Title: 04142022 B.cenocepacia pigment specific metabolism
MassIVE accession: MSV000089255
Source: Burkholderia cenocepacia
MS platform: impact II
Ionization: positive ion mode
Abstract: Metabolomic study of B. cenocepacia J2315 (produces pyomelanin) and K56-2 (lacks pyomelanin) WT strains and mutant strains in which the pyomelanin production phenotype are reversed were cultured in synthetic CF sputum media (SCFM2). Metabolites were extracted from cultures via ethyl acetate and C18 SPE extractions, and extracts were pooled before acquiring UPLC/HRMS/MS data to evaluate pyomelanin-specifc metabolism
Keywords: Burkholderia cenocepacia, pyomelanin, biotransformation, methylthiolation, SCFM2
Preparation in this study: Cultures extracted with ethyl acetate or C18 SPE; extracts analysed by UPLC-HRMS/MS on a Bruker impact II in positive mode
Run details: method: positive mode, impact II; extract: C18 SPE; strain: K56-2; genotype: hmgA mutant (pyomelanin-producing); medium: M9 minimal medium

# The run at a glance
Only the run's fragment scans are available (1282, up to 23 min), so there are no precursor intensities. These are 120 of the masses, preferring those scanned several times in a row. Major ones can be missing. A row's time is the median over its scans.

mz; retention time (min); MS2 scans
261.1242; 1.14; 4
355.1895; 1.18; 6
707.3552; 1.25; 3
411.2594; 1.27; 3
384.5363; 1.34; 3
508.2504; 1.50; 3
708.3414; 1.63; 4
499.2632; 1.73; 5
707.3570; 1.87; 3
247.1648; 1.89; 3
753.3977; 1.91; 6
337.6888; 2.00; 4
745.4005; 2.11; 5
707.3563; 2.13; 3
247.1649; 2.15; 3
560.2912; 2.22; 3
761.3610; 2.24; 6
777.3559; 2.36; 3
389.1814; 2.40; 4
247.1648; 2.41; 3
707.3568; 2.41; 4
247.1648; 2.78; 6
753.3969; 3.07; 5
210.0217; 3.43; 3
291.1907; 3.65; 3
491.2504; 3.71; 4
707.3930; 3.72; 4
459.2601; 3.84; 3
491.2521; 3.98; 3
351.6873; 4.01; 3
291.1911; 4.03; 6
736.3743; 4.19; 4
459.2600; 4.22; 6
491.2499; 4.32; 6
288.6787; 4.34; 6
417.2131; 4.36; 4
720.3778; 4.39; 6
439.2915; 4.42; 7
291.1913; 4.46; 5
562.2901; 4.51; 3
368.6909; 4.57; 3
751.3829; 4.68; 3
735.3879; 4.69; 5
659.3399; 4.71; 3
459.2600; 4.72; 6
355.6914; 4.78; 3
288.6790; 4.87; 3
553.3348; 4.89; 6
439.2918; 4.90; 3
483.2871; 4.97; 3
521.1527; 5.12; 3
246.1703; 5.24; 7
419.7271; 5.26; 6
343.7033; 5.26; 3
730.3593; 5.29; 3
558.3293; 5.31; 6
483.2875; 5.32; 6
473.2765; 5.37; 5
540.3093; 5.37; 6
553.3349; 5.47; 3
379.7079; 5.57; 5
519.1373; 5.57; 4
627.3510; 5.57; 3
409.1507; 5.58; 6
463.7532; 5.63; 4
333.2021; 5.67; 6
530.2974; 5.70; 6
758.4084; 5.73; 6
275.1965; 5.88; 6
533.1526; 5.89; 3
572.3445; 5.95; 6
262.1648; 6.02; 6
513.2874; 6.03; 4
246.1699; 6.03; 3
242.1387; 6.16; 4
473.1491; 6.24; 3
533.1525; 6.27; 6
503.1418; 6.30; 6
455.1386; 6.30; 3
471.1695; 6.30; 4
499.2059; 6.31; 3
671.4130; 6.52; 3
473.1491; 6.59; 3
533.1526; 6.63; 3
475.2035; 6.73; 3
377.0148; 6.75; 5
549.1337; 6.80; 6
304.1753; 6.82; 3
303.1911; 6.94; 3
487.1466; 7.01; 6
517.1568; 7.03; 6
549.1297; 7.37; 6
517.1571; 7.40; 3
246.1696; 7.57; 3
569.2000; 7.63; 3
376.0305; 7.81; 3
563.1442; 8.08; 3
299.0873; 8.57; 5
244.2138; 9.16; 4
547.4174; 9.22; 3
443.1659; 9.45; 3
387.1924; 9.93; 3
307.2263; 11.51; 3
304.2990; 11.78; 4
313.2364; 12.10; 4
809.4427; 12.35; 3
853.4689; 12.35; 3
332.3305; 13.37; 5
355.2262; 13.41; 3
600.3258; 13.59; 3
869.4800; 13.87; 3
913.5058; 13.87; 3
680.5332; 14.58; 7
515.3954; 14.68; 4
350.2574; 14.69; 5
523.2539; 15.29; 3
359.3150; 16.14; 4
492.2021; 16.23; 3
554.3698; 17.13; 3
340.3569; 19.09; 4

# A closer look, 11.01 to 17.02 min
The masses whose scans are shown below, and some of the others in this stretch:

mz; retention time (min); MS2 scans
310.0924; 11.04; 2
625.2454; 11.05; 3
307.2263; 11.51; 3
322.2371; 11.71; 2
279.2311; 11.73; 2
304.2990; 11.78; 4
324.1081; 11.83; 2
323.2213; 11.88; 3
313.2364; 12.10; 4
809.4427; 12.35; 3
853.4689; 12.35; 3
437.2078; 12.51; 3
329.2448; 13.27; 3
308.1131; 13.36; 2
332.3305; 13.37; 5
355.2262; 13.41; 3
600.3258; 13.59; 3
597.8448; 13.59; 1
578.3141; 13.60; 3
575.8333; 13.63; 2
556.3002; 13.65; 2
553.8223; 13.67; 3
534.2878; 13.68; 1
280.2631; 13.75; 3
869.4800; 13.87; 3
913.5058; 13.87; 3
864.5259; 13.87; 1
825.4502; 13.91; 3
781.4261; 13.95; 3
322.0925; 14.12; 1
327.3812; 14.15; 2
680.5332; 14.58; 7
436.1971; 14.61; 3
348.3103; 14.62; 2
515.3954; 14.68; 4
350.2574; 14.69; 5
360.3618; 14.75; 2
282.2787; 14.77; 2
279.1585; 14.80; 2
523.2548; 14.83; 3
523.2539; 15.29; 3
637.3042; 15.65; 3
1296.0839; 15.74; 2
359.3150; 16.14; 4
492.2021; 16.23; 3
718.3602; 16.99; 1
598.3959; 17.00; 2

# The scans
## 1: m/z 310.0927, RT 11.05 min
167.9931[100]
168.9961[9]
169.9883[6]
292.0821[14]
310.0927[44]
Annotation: Losses from the precursor: H2O to 292.0821. Tentative formulas, best first: C9H21NNaO7S+, score 0.29.

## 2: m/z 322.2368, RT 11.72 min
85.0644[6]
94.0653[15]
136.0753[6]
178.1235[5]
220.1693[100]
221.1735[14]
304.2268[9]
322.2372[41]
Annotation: Ion formula C19H32NO3+; adduct and structure open.
Assigned peaks: 322.2372 = precursor | 304.2268 = C19H30NO2+ loss of H2O | 220.1693 = C14H22NO+ loss of C5H10O2 | 136.0753 = C8H10NO+ loss of C11H22O2 | 94.0653 = C6H8N+ | 85.0644 = C5H9O+

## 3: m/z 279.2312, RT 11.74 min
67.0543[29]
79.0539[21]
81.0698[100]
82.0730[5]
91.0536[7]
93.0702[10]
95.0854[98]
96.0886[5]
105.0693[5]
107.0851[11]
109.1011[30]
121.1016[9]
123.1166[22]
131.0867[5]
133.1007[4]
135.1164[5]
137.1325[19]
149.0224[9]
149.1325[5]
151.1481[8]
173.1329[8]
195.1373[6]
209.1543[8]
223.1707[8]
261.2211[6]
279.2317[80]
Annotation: FA 18:3, C18H30O2, [M+H]+ (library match). Compound class: fatty acid.
Assigned peaks: 279.2317 = precursor | 261.2211 = C18H29O+ loss of H2O | 209.1543 = C13H21O2+ loss of C5H10 | 195.1373 = C12H19O2+ loss of C6H12 | 151.1481 = C11H19+ loss of C7H12O2 | 149.1325 = C11H17+ loss of C7H14O2 | 137.1325 = C10H17+ loss of C8H14O2 | 135.1164 = C10H15+ loss of C8H16O2 | 133.1007 = C10H13+ loss of C8H18O2 | 123.1166 = C9H15+ loss of C9H16O2 | 121.1016 = C9H13+ loss of C9H18O2 | 109.1011 = C8H13+ loss of C10H18O2 | 107.0851 = C8H11+ loss of C10H20O2 | 105.0693 = C8H9+ loss of C10H22O2 | 95.0854 = C7H11+ loss of C11H20O2 | 93.0702 = C7H9+ loss of C11H22O2 | 81.0698 = C6H9+ loss of C12H22O2 | 79.0539 = C6H7+ | 67.0543 = C5H7+

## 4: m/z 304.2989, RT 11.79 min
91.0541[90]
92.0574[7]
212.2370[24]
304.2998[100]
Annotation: Benzododecinium, CCCCCCCCCCCC[N+](C)(C)Cc1ccccc1 or a close isomer (C21H38N, [M]+).
Assigned peaks: 304.2998 = precursor | 212.2370 = C14H30N+ loss of C7H8 | 91.0541 = C7H7+

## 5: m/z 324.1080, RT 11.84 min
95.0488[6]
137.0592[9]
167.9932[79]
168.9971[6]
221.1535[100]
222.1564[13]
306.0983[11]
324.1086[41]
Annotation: Ion C16H22NO2S2+, likely [M+H]+ of C16H21NO2S2; structure open. Class: Benzothiazoles.
Assigned peaks: 324.1086 = precursor | 306.0983 = C16H20NOS2+ loss of H2O | 221.1535 = C14H21O2+ loss of C2HNS2 | 167.9932 = C7H6NS2+ loss of C9H16O2 | 137.0592 = C8H9O2+ loss of C8H13NS2 | 95.0488 = C6H7O+
Candidates for C16H21NO2S2 [M+H]+, with the chance of each: O=C(O)CCCCCCCCSc1nc2ccccc2s1 (in silico), p=20% | none of these, p=80%

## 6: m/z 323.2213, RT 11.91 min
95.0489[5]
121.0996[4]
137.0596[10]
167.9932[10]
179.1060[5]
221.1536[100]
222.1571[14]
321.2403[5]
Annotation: Best ion formula, uncertain: C19H31O4+.
Assigned peaks: 221.1536 = C14H21O2+ loss of C5H10O2 | 179.1060 = C11H15O2+ loss of C8H16O2 | 137.0596 = C8H9O2+ loss of C11H22O2 | 95.0489 = C6H7O+

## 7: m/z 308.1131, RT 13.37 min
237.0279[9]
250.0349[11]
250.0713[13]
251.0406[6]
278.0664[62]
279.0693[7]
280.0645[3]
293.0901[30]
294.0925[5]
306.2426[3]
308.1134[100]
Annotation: Tentative formulas, best first: C16H22NOS2+, score 0.62; C15H18NO6+, score 0.36. Top candidate: [M+H]+ of C16H21NOS2. Under C16H22NOS2+: peaks explained: 278.0664 C14H16NOS2+, 250.0713 C13H16NS2+, 250.0349 C12H12NOS2+.

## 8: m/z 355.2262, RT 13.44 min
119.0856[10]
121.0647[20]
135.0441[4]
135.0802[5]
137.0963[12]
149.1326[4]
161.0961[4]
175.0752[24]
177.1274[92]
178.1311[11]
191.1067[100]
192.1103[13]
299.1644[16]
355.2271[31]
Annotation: Ion C23H31O3+, likely [M+H]+ of C23H30O3; structure open. Class: Benzene and substituted derivatives.
Assigned peaks: 355.2271 = precursor | 299.1644 = C19H23O3+ loss of C4H8 | 191.1067 = C12H15O2+ loss of C11H16O | 177.1274 = C12H17O+ loss of C11H14O2 | 175.0752 = C11H11O2+ loss of C12H20O | 161.0961 = C11H13O+ loss of C12H18O2 | 149.1326 = C11H17+ | 137.0963 = C9H13O+ | 135.0802 = C9H11O+ | 135.0441 = C8H7O2+ | 121.0647 = C8H9O+ | 119.0856 = C9H11+
Candidates for C23H30O3 [M+H]+, with the chance of each: Cc1cc(C(C)(C)C)cc(Cc2cc(C(C)(C)C)cc(C=O)c2O)c1O, p=14% | none of these, p=86%

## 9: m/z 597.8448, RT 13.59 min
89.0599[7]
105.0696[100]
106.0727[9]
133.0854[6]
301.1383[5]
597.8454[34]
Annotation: Fragments with one fitting formula: 133.0854 C6H13O3+, 105.0696 C8H9+, 89.0599 C4H9O2+.

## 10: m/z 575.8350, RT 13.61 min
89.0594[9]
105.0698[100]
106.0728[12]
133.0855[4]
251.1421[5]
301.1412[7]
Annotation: Fragments with one fitting formula: 105.0698 C8H9+, 89.0594 C4H9O2+.

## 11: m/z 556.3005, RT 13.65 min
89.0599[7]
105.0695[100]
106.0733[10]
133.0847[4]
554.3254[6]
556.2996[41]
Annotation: Fragments with one fitting formula: 105.0695 C8H9+, 89.0599 C4H9O2+. Tentative formulas, best first: C30H42N3O7+, score 0.28.

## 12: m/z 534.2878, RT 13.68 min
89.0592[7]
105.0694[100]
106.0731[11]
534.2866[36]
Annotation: Fragments with one fitting formula: 105.0694 C8H9+, 89.0592 C4H9O2+.

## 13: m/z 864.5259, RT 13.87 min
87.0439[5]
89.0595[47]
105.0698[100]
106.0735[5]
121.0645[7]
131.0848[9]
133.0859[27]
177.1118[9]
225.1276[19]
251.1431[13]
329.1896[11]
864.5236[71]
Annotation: Fragments with one fitting formula: 133.0859 C6H13O3+, 131.0848 C10H11+, 121.0645 C8H9O+, 105.0698 C8H9+, 89.0595 C4H9O2+, 87.0439 C4H7O2+. Commonly read as 133.0859 (polyethylene glycol unit), 89.0595 (polyethylene glycol unit), though other structures fit.

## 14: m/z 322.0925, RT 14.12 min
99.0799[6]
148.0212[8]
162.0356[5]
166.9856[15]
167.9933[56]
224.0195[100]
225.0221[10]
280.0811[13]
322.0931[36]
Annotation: Ion C16H20NO2S2+, likely [M+H]+ of C16H19NO2S2; structure open. Class: Benzothiazoles.
Assigned peaks: 322.0931 = precursor | 280.0811 = C14H18NOS2+ loss of C2H2O | 224.0195 = C10H10NOS2+ loss of C6H10O | 167.9933 = C7H6NS2+ loss of C9H14O2 | 166.9856 = C7H5NS2+• | 148.0212 = C8H6NS+ loss of C8H14O2S | 99.0799 = C6H11O+
Candidates for C16H19NO2S2 [M+H]+, with the chance of each: CCCCCC(=O)C(Sc1nc2ccccc2s1)C(C)=O (in silico), p=15% | none of these, p=85%

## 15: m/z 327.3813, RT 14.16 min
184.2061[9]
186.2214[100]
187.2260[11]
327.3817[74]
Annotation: [M]+ of C22H48N; probably Didecyl-dimethylammonium, CCCCCCCCCC[N+](C)(C)CCCCCCCCCC or a near isomer. Class: Organonitrogen compounds. What was isolated is the M+1 isotope of that ion.

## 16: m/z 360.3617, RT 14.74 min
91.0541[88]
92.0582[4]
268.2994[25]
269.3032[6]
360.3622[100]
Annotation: Cetalkonium, CCCCCCCCCCCCCCCC[N+](C)(C)Cc1ccccc1 or a close isomer (C25H46N, [M]+). Class: Benzene and substituted derivatives.
Assigned peaks: 360.3622 = precursor | 268.2994 = C18H38N+ loss of C7H8 | 91.0541 = C7H7+

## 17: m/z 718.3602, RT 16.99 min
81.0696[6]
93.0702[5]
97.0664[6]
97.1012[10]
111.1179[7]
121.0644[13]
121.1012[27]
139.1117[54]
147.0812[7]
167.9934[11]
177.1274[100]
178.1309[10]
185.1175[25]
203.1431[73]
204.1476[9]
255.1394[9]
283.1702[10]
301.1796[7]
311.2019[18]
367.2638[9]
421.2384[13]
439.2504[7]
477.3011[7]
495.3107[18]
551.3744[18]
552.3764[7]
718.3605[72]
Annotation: Fragments with one fitting formula: 139.1117 C9H15O+, 121.1012 C9H13+, 121.0644 C8H9O+, 97.1012 C7H13+, 93.0702 C7H9+, 81.0696 C6H9+.

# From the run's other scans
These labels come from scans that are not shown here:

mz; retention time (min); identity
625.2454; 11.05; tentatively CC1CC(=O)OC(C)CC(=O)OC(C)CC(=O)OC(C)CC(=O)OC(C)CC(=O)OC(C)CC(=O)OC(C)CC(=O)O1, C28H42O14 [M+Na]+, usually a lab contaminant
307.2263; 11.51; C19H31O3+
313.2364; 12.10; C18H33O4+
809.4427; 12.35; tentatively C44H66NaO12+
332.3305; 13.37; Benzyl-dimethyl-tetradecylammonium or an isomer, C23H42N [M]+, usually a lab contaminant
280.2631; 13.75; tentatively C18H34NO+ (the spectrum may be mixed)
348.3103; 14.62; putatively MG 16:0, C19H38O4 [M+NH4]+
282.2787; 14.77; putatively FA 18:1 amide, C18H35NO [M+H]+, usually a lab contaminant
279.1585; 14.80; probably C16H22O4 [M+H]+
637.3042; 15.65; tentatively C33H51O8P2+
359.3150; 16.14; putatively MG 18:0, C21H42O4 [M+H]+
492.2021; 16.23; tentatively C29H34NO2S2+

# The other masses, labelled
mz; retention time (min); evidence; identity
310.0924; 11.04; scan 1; no label
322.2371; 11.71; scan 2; C19H32NO3+
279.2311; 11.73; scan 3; putatively FA 18:3, C18H30O2 [M+H]+
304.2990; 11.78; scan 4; Benzododecinium or an isomer, C21H38N [M]+, usually a lab contaminant
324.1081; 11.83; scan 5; probably C16H21NO2S2 [M+H]+
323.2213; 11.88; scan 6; tentatively C19H31O4+
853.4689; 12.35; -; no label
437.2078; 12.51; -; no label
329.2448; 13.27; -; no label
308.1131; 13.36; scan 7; no label
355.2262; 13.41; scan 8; probably C23H30O3 [M+H]+
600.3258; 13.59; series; probably an ethoxylated polymer, in a series with steps of C2H4O
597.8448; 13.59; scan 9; no label
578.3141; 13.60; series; probably an ethoxylated polymer, in a series with steps of C2H4O
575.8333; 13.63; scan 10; no label
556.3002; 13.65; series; probably an ethoxylated polymer, in a series with steps of C2H4O
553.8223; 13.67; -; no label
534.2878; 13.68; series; probably an ethoxylated polymer, in a series with steps of C2H4O
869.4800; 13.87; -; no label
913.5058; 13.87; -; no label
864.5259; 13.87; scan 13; no label
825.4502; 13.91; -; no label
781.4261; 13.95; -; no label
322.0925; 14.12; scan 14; probably C16H19NO2S2 [M+H]+
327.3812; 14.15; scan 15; perhaps an isotope peak of C22H48N+
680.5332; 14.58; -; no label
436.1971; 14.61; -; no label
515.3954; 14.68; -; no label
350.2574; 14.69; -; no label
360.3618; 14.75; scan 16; Cetalkonium or an isomer, C25H46N [M]+, usually a lab contaminant
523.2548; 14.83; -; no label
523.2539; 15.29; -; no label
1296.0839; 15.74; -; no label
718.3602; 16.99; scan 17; no label
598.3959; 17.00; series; probably an ethoxylated polymer, in a series with steps of C2H4O